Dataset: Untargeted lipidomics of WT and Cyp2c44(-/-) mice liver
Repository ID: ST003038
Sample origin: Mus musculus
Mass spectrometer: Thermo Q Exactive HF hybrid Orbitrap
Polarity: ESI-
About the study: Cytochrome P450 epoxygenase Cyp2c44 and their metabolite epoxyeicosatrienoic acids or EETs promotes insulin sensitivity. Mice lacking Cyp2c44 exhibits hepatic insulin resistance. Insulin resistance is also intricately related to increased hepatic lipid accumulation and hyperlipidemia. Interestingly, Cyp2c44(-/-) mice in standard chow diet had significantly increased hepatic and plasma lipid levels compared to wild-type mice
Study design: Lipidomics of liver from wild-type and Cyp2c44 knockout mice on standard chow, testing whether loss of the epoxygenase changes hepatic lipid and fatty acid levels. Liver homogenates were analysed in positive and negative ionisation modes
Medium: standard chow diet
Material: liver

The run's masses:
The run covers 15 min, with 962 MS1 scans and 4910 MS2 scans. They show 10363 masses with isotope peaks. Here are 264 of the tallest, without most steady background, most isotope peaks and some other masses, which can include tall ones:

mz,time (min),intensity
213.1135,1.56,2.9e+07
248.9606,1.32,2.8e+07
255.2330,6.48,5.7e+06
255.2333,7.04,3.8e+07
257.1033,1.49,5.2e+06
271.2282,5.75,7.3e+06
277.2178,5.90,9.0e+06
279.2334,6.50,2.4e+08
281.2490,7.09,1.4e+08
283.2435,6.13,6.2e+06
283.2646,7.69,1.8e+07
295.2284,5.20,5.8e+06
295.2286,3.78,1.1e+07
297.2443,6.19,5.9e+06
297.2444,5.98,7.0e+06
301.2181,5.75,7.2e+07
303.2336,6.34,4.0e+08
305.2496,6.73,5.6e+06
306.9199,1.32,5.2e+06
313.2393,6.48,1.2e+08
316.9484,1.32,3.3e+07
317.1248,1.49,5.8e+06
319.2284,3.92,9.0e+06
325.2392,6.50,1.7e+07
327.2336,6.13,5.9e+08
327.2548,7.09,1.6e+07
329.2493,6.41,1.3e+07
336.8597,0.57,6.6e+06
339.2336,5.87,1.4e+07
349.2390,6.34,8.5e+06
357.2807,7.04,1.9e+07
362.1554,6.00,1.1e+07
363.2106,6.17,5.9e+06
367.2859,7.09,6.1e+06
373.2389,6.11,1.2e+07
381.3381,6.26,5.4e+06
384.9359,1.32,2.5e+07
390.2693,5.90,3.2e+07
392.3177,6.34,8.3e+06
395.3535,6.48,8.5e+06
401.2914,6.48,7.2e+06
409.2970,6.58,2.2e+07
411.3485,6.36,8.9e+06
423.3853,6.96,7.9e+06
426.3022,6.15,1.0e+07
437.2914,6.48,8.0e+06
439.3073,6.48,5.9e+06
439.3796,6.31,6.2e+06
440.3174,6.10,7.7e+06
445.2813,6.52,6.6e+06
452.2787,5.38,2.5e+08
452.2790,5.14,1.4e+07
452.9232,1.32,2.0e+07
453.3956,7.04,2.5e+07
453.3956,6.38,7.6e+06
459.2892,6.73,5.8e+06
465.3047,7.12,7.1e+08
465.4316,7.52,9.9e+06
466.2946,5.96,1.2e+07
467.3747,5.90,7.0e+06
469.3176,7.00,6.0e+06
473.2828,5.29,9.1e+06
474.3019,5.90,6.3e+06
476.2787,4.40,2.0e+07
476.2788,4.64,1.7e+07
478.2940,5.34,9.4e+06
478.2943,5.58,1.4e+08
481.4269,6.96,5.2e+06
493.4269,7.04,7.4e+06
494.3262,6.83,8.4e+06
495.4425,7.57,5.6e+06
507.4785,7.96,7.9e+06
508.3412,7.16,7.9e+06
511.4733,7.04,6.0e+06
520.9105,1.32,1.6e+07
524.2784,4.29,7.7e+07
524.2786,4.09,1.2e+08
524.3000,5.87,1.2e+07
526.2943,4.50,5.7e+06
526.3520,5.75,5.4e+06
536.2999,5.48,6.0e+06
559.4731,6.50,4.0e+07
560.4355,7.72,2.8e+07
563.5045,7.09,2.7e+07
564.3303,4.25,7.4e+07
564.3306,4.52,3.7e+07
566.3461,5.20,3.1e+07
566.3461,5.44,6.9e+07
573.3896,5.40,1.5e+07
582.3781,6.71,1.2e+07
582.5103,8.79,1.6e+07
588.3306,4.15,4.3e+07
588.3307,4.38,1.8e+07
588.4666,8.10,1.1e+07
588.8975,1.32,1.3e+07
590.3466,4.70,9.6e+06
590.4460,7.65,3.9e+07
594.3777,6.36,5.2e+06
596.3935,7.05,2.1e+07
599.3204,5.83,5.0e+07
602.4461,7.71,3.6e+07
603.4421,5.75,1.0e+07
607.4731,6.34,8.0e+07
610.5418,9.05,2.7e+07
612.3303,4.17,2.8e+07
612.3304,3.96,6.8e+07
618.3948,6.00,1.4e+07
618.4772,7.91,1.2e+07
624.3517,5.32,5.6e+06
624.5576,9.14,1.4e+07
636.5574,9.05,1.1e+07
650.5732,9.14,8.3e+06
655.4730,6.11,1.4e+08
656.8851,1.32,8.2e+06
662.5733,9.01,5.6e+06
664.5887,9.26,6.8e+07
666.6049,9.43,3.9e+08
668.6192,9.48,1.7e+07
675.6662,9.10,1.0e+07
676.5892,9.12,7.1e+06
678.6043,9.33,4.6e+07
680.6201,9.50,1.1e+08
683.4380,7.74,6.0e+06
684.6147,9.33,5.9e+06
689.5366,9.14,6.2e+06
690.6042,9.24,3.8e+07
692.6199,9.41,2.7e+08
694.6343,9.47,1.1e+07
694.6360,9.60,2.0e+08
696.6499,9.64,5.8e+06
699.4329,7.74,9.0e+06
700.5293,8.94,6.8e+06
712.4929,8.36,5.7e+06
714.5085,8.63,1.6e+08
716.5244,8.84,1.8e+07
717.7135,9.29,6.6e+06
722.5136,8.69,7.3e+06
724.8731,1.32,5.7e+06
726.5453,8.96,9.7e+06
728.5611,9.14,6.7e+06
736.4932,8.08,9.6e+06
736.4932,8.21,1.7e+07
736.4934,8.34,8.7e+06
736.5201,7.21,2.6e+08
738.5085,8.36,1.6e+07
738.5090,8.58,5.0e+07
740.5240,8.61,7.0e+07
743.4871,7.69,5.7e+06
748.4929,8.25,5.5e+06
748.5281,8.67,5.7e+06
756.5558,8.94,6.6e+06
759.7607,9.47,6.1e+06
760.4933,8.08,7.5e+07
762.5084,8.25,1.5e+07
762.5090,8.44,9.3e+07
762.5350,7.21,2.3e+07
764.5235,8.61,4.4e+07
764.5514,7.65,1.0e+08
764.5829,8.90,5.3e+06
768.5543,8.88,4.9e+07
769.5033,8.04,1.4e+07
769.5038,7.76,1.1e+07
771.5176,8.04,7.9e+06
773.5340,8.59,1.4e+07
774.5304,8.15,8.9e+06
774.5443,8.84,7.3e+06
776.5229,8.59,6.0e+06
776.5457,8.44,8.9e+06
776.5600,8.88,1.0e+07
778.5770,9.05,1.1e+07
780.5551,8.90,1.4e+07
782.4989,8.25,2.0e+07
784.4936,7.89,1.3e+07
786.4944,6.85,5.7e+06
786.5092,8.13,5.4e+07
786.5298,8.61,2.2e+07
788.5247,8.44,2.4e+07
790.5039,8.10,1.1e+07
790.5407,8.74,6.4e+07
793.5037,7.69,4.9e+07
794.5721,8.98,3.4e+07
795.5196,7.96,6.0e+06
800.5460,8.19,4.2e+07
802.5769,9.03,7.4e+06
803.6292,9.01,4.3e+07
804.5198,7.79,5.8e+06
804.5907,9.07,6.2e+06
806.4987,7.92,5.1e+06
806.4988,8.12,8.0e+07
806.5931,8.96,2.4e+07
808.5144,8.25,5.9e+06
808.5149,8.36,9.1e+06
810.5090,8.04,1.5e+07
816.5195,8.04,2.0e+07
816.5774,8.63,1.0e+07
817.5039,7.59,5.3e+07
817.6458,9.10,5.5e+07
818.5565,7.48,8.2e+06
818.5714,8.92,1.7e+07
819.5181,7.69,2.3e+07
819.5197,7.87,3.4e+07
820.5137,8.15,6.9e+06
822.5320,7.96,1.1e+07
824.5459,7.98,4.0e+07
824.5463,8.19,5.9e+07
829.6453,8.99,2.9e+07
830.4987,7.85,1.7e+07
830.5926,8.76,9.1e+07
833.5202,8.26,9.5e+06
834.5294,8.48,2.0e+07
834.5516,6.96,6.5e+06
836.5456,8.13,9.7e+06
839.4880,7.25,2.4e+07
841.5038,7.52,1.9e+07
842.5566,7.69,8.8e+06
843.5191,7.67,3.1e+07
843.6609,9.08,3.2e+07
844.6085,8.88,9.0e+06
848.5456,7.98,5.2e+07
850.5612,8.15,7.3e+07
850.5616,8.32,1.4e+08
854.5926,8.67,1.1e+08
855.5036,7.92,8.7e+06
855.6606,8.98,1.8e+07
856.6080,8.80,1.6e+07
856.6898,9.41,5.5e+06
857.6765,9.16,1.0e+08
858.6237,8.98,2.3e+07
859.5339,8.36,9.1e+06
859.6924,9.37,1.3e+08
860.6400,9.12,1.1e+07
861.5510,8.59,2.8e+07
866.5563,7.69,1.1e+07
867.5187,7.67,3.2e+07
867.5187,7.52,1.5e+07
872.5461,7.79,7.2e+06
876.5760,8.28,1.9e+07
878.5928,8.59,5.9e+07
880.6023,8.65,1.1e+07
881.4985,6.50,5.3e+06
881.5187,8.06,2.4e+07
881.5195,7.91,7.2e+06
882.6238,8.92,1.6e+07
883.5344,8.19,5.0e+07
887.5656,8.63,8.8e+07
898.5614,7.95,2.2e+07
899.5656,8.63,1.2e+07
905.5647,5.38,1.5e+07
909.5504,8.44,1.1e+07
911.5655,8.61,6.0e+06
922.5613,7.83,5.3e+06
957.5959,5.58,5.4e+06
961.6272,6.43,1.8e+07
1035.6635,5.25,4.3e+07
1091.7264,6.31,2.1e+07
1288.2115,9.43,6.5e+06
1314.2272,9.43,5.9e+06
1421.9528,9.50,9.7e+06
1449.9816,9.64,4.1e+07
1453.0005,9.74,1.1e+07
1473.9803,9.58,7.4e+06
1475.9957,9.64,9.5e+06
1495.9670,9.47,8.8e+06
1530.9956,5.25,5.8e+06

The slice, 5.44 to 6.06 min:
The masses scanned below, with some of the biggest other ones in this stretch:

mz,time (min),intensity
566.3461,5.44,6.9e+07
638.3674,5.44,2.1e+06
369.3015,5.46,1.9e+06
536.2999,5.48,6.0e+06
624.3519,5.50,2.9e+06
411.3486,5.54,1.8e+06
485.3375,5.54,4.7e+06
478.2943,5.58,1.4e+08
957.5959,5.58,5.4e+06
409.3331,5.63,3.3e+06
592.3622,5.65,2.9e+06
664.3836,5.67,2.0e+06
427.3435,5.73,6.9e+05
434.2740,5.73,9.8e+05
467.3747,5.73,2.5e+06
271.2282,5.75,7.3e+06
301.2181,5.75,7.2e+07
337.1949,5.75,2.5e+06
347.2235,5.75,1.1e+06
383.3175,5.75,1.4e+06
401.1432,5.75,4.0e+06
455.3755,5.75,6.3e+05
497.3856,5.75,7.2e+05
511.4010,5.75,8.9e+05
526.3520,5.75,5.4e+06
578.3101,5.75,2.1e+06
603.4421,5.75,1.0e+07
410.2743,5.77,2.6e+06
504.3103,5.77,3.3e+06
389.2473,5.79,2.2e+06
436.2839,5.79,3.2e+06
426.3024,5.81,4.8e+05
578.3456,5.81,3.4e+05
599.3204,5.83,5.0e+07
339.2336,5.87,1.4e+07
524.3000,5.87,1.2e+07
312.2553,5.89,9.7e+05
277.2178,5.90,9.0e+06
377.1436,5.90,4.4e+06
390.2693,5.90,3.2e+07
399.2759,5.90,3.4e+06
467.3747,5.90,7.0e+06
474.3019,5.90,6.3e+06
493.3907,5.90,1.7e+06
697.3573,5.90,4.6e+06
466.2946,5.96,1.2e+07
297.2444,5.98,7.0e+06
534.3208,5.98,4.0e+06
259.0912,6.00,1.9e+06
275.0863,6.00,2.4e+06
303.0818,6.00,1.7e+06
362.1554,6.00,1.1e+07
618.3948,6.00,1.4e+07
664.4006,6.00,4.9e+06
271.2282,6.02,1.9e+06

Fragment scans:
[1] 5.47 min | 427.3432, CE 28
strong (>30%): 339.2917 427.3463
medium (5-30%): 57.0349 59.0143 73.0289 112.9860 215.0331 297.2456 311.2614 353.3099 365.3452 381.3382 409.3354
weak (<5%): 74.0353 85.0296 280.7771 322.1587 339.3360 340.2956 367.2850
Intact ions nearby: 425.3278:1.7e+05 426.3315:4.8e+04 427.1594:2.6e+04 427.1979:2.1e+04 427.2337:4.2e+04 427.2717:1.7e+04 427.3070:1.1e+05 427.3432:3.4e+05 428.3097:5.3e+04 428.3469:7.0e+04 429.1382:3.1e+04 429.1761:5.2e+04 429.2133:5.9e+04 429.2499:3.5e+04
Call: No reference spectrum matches. Candidate ion formulas, none certain: C25H47O5-, score 0.93. Assuming C25H47O5-: assigned product ions: 381.3382 C24H45O3-, 367.2850 C22H39O4-, 339.2917 C21H39O3-, 85.0296 C4H5O2-, 73.0289 C3H5O2-, 59.0143 C2H3O2-, 57.0349 C3H5O-. Precursor loses CH2O2 to 381.3382.

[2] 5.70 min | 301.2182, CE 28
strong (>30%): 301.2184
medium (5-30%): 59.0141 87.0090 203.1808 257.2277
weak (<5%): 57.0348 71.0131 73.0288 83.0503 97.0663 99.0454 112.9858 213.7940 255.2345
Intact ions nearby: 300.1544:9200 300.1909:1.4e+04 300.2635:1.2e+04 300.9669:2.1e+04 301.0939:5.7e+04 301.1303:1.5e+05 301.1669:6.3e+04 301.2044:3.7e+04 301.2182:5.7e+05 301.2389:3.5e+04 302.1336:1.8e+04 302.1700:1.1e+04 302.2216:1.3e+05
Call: Likely the lipid FA 20:5 (C20H30O2, [M-H]-).
Peaks: m/z 57.0348 C3H5O- | m/z 59.0141 C2H3O2- | m/z 71.0131 C3H3O2- | m/z 73.0288 C3H5O2- | m/z 83.0503 C5H7O- | m/z 97.0663 C6H9O- | m/z 99.0454 C5H7O2- | m/z 203.1808 C15H23- | m/z 257.2277 C19H29- | m/z 301.2184 C20H29O2- precursor

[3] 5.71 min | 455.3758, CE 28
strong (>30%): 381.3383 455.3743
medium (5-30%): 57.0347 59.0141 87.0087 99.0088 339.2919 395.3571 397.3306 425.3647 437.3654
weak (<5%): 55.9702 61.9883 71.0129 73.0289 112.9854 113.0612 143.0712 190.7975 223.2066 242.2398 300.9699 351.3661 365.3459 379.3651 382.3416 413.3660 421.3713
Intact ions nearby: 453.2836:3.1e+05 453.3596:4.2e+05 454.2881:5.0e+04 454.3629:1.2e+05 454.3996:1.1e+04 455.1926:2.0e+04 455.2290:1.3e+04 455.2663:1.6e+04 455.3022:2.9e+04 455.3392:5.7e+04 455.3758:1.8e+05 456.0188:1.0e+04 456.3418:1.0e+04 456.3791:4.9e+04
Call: Ion formula C27H51O5-; adduct and structure open.
Peaks: m/z 57.0347 C3H5O- | m/z 59.0141 C2H3O2- | m/z 73.0289 C3H5O2- | m/z 87.0087 C3H3O3- | m/z 99.0088 C4H3O3- | m/z 113.0612 C6H9O2- | m/z 143.0712 C7H11O3- | m/z 223.2066 C15H27O- | m/z 339.2919 C21H39O3- | m/z 381.3383 C24H45O3- | m/z 413.3660 C25H49O4- | m/z 425.3647 C26H49O4- | m/z 437.3654 C27H49O4- | m/z 455.3743 C27H51O5- precursor

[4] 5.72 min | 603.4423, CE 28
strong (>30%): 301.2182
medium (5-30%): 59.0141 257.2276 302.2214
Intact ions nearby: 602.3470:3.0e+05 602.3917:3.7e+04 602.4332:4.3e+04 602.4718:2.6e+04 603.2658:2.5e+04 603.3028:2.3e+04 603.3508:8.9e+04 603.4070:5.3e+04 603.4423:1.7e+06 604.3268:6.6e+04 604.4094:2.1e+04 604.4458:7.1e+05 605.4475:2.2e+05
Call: Elutes with scan 2, and the two masses fit one molecule, C20H30O2, as [M-H]- there and [2M-H]- here. That would make the ion C40H59O4-.
Peaks: m/z 59.0141 C2H3O2- | m/z 257.2276 C19H29- | m/z 301.2182 C20H29O2-

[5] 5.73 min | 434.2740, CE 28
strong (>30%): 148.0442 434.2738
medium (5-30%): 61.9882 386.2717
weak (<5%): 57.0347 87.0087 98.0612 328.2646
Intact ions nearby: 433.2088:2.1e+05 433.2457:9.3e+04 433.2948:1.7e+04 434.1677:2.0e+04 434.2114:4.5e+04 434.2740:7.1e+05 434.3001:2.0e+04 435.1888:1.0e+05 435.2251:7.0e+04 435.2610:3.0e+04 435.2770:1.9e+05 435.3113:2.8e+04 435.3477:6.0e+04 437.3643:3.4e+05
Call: Ion formula C25H40NO3S-; adduct and structure open.
Peaks: m/z 57.0347 C3H5O- | m/z 87.0087 C3H3O3- | m/z 98.0612 C5H8NO- | m/z 148.0442 C5H10NO2S- | m/z 328.2646 C22H34NO- | m/z 386.2717 C24H36NO3- | m/z 434.2738 C25H40NO3S- precursor

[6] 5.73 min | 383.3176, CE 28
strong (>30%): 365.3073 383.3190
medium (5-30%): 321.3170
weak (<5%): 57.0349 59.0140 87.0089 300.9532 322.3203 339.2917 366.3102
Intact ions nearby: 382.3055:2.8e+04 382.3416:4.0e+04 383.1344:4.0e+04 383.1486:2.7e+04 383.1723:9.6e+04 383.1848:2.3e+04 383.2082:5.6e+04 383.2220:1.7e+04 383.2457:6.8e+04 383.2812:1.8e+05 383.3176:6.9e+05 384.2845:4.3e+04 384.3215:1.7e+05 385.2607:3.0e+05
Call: Likely formula C23H44O4 ([M-H]-, ion C23H43O4-). Likely class: Fatty Acyls.
Peaks: m/z 57.0349 C3H5O- | m/z 59.0140 C2H3O2- | m/z 87.0089 C3H3O3- | m/z 321.3170 C22H41O- | m/z 339.2917 C21H39O3- | m/z 365.3073 C23H41O3- | m/z 383.3190 C23H43O4- precursor

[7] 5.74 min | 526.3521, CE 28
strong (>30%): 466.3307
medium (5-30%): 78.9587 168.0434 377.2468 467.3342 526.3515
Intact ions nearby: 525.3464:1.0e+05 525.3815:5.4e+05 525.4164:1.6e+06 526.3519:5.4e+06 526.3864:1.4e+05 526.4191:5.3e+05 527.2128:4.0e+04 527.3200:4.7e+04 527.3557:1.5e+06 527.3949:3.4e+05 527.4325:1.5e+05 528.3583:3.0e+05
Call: Ion formula C25H53NO8P-; adduct and structure open. Likely class: Glycerophospholipids.
Peaks: m/z 78.9587 O3P- | m/z 168.0434 C4H11NO4P- | m/z 377.2468 C19H38O5P- | m/z 466.3307 C23H49NO6P- | m/z 526.3515 C25H53NO8P- precursor

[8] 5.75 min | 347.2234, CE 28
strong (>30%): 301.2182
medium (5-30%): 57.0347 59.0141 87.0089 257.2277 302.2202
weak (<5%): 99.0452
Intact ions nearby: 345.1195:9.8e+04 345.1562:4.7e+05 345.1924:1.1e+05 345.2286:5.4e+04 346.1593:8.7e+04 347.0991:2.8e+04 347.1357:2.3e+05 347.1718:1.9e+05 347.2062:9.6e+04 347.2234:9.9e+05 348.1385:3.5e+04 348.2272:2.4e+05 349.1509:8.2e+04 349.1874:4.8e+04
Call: Ion formula C21H31O4-; adduct and structure open. Likely class: Fatty Acyls.
Peaks: m/z 57.0347 C3H5O- | m/z 59.0141 C2H3O2- | m/z 87.0089 C3H3O3- | m/z 99.0452 C5H7O2- | m/z 257.2277 C19H29- | m/z 301.2182 C20H29O2-

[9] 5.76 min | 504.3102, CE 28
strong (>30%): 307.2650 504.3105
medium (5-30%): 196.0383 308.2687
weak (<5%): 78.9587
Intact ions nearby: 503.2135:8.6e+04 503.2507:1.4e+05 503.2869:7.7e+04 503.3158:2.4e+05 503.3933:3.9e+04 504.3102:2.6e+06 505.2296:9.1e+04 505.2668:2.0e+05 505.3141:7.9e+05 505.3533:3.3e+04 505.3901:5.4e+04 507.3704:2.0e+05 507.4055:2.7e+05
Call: Level 3: LPE 20:2 | C25H48NO7P | [M-H]-.
Peaks: m/z 78.9587 O3P- | m/z 196.0383 C5H11NO5P- | m/z 307.2650 C20H35O2- | m/z 504.3105 C25H47NO7P- precursor

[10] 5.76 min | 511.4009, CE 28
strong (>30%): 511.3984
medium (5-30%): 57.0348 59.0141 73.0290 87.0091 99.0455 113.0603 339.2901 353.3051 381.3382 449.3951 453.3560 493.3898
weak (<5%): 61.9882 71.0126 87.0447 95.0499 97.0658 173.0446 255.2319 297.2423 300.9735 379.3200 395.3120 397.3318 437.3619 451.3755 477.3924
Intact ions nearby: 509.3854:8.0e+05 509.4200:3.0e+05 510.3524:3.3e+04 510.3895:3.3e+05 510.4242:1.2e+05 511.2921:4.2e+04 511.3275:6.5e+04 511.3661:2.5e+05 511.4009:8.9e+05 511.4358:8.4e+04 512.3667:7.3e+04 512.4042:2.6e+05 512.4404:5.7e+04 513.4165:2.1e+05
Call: Tentative composition C30H55O6-.
Peaks: m/z 57.0348 C3H5O- | m/z 59.0141 C2H3O2- | m/z 73.0290 C3H5O2- | m/z 87.0091 C3H3O3- | m/z 87.0447 C4H7O2- | m/z 95.0499 C6H7O- | m/z 97.0658 C6H9O- | m/z 99.0455 C5H7O2- | m/z 113.0603 C6H9O2- | m/z 339.2901 C21H39O3- | m/z 381.3382 C24H45O3- | m/z 397.3318 C24H45O4- | m/z 493.3898 C30H53O5- | m/z 511.3984 C30H55O6- precursor

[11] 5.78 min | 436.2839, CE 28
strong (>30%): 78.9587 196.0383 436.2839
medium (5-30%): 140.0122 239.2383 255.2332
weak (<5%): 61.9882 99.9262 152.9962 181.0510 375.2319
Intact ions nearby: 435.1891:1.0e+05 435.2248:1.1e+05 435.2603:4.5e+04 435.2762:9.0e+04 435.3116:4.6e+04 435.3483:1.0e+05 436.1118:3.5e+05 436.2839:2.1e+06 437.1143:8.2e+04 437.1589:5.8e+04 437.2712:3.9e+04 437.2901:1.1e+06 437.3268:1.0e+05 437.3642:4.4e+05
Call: Ion formula C21H43NO6P-; adduct and structure open. Likely class: Glycerophospholipids.
Peaks: m/z 78.9587 O3P- | m/z 140.0122 C2H7NO4P- | m/z 152.9962 C3H6O5P- | m/z 196.0383 C5H11NO5P- | m/z 239.2383 C16H31O- | m/z 255.2332 C16H31O2- | m/z 375.2319 C19H36O5P- | m/z 436.2839 C21H43NO6P- precursor

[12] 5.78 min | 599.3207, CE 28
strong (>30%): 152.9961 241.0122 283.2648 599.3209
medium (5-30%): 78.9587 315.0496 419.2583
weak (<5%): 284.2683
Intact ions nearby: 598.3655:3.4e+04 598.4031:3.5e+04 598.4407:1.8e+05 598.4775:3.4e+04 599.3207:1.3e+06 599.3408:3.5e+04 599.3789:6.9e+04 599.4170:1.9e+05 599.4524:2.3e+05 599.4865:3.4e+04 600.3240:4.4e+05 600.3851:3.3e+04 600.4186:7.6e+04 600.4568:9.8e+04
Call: Level 3: LPI 18:0 | C27H53O12P | [M-H]-. Branching and the place of the chain on the backbone are not determined.
Peaks: m/z 78.9587 O3P- | m/z 152.9961 C3H6O5P- | m/z 241.0122 C6H10O8P- | m/z 283.2648 C18H35O2- | m/z 315.0496 C9H16O10P- | m/z 419.2583 C21H40O6P- | m/z 599.3209 C27H52O12P- precursor

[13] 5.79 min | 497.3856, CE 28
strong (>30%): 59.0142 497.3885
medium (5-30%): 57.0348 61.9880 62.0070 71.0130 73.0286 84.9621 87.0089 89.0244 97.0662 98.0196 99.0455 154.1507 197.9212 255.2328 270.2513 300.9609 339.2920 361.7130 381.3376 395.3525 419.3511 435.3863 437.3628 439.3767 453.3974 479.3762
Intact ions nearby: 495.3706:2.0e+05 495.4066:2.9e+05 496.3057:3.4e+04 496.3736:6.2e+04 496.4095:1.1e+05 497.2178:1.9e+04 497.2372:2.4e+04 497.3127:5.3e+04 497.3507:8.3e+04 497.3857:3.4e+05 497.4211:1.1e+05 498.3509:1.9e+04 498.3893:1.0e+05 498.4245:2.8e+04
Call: Tentative composition C29H53O6-.
Peaks: m/z 57.0348 C3H5O- | m/z 59.0142 C2H3O2- | m/z 71.0130 C3H3O2- | m/z 87.0089 C3H3O3- | m/z 89.0244 C3H5O3- | m/z 97.0662 C6H9O- | m/z 99.0455 C5H7O2- | m/z 255.2328 C16H31O2- | m/z 339.2920 C21H39O3- | m/z 381.3376 C24H45O3- | m/z 395.3525 C25H47O3- | m/z 435.3863 C28H51O3- | m/z 437.3628 C27H49O4- | m/z 453.3974 C28H53O4- | m/z 479.3762 C29H51O5- | m/z 497.3885 C29H53O6- precursor

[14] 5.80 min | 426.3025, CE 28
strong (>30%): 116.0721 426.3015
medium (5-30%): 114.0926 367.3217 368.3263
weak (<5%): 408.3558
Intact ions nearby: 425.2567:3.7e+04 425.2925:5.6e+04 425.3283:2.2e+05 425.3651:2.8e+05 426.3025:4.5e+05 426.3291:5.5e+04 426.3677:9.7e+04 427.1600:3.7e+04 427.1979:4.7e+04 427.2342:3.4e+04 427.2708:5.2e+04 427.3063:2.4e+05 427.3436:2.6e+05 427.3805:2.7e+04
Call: Tentative composition C27H40NO3-. Another ion of the same compound would help confirm this.
Peaks: m/z 114.0926 C6H12NO- | m/z 116.0721 C5H10NO2- | m/z 426.3015 C27H40NO3- precursor

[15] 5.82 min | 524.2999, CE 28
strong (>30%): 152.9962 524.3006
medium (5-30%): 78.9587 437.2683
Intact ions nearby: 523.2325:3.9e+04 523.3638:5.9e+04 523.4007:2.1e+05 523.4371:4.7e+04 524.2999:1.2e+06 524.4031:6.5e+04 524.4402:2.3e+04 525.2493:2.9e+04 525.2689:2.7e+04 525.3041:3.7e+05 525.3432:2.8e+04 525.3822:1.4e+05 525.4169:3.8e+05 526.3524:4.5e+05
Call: LPS 18:0, C24H48NO9P, [M-H]- (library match). Belongs to lysophosphatidylserine.
Peaks: m/z 78.9587 O3P- | m/z 152.9962 C3H6O5P- | m/z 437.2683 C21H42O7P- | m/z 524.3006 C24H47NO9P- precursor

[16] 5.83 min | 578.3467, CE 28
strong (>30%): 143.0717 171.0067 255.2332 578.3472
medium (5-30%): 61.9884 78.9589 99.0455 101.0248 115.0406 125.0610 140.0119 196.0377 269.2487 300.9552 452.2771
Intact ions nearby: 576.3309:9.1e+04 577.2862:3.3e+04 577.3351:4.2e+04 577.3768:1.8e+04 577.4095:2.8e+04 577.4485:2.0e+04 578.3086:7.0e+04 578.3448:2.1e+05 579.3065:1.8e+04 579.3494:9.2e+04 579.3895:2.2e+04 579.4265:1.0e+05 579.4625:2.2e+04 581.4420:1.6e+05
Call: Formula only (level 4): ion C28H53NO9P-; adduct uncertain.
Peaks: m/z 78.9589 O3P- | m/z 99.0455 C5H7O2- | m/z 101.0248 C4H5O3- | m/z 115.0406 C5H7O3- | m/z 125.0610 C7H9O2- | m/z 140.0119 C2H7NO4P- | m/z 143.0717 C7H11O3- | m/z 171.0067 C3H8O6P- | m/z 196.0377 C5H11NO5P- | m/z 255.2332 C16H31O2- | m/z 269.2487 C17H33O2- | m/z 452.2771 C21H43NO7P- | m/z 578.3472 C28H53NO9P- precursor

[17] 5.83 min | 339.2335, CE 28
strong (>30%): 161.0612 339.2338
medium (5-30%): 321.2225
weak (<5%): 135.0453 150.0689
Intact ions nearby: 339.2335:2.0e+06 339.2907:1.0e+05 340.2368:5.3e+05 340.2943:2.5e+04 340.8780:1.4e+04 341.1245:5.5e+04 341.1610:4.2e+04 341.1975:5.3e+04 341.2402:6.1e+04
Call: Likely formula C23H32O2 ([M-H]-, ion C23H31O2-).
Peaks: m/z 135.0453 C8H7O2- | m/z 161.0612 C10H9O2- | m/z 321.2225 C23H29O- | m/z 339.2338 C23H31O2- precursor

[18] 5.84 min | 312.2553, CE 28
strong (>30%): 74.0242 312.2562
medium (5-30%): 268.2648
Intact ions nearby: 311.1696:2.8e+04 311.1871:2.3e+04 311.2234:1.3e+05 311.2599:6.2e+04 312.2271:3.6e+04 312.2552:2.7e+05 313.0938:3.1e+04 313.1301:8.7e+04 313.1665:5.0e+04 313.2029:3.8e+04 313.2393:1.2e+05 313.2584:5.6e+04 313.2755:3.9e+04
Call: N-palmitoylglycine, CCCCCCCCCCCCCCCC(=O)NCC(=O)O or a close isomer (C18H35NO3, [M-H]-). Likely class: Carboxylic acids and derivatives.
Peaks: m/z 74.0242 C2H4NO2- | m/z 268.2648 C17H34NO- | m/z 312.2562 C18H34NO3- precursor

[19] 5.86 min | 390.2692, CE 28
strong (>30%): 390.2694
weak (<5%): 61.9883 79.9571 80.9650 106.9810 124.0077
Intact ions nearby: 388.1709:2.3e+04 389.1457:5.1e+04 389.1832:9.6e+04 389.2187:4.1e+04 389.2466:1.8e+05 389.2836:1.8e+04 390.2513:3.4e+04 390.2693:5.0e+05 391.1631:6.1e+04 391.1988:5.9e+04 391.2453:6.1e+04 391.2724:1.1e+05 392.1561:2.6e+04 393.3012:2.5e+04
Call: Ion formula C20H40NO4S-; adduct and structure open. Likely class: Fatty Acyls.
Peaks: m/z 80.9650 HO3S- | m/z 106.9810 C2H3O3S- | m/z 124.0077 C2H6NO3S- | m/z 390.2694 C20H40NO4S- precursor

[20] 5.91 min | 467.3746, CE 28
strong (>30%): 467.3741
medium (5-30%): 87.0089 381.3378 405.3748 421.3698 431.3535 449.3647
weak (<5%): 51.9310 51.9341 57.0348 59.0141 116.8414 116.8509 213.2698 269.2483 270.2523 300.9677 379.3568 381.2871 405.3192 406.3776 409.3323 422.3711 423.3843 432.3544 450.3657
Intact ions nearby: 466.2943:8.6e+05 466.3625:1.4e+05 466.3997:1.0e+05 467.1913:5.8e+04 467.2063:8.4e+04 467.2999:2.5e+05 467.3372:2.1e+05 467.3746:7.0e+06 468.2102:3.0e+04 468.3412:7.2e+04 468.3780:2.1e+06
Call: Ion formula C28H51O5-; adduct and structure open.
Peaks: m/z 57.0348 C3H5O- | m/z 59.0141 C2H3O2- | m/z 87.0089 C3H3O3- | m/z 269.2483 C17H33O2- | m/z 381.3378 C24H45O3- | m/z 405.3748 C27H49O2- | m/z 409.3323 C25H45O4- | m/z 421.3698 C27H49O3- | m/z 423.3843 C27H51O3- | m/z 431.3535 C28H47O3- | m/z 449.3647 C28H49O4- | m/z 467.3741 C28H51O5- precursor

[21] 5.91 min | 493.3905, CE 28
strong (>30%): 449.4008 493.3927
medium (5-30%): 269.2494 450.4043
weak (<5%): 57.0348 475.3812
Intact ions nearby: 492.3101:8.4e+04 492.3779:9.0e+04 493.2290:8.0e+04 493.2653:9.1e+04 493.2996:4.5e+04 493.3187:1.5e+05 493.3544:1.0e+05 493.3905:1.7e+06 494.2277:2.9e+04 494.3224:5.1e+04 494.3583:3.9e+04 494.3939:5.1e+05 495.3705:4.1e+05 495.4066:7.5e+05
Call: Ion formula C30H53O5-; adduct and structure open.
Peaks: m/z 57.0348 C3H5O- | m/z 269.2494 C17H33O2- | m/z 449.4008 C29H53O3- | m/z 475.3812 C30H51O4- | m/z 493.3927 C30H53O5- precursor

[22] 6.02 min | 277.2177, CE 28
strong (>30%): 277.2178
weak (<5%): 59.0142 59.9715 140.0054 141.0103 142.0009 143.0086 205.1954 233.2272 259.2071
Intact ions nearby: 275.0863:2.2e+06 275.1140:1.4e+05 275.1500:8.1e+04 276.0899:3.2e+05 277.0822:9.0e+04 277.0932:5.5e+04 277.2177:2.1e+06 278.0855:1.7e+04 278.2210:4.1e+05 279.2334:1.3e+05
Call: Ion formula C18H29O2-; adduct and structure open.

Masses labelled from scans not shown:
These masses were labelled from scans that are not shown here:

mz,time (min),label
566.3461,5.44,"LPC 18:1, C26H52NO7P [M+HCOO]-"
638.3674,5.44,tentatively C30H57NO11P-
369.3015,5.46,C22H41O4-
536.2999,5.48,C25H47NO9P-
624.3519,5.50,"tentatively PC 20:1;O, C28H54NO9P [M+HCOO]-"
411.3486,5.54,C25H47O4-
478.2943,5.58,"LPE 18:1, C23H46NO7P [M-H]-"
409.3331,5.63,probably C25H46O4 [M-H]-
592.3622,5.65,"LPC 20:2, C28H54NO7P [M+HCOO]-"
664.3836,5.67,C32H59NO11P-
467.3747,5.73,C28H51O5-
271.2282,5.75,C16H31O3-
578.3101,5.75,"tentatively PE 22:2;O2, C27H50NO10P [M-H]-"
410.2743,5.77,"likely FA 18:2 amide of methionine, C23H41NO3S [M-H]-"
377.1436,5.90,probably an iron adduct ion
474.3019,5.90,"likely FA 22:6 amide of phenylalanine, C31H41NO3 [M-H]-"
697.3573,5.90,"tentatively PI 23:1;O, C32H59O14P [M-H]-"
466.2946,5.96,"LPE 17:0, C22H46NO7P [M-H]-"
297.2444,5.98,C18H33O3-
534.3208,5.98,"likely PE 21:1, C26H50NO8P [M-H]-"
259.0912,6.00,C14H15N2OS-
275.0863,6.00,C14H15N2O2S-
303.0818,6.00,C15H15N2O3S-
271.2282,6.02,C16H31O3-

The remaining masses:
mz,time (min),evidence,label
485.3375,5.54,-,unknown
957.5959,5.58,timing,probably [2M-H]- of the molecule that gives 478.2943 (LPE 18:1)
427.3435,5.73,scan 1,unknown
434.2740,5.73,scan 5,C25H40NO3S-
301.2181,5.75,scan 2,"likely FA 20:5, C20H30O2 [M-H]-"
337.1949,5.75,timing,probably [M+Cl]- of the molecule that gives 301.2181 (likely FA 20:5)
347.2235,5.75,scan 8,C21H31O4-
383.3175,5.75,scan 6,probably C23H44O4 [M-H]-
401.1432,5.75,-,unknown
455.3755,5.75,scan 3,C27H51O5-
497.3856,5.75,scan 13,tentatively C29H53O6-
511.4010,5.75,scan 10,tentatively C30H55O6-
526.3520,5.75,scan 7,C25H53NO8P-
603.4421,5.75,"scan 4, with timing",probably [2M-H]- of the molecule that gives 301.2181 (likely FA 20:5)
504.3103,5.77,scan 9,"LPE 20:2, C25H48NO7P [M-H]-"
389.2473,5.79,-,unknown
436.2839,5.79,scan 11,C21H43NO6P-
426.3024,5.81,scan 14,tentatively C27H40NO3-
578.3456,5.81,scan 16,C28H53NO9P-
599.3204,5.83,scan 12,"LPI 18:0, C27H53O12P [M-H]-"
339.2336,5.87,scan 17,probably C23H32O2 [M-H]-
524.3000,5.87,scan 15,"putatively LPS 18:0, C24H48NO9P [M-H]-"
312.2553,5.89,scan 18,"N-palmitoylglycine or an isomer, C18H35NO3 [M-H]-"
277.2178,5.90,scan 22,probably C18H29O2-
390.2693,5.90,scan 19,C20H40NO4S-
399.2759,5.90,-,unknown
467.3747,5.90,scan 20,C28H51O5-
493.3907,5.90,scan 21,C30H53O5-
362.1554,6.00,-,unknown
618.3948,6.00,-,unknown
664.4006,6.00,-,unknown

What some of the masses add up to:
- At 5.58 min, 2 masses probably come from one molecule, LPE 18:1 (C23H46NO7P): 478.2943 [M-H]- and 957.5959 [2M-H]-.
- At 5.75 min, 3 masses probably come from one molecule, likely FA 20:5 (C20H30O2): 301.2181 [M-H]-, 337.1949 [M+Cl]- and 603.4421 [2M-H]-.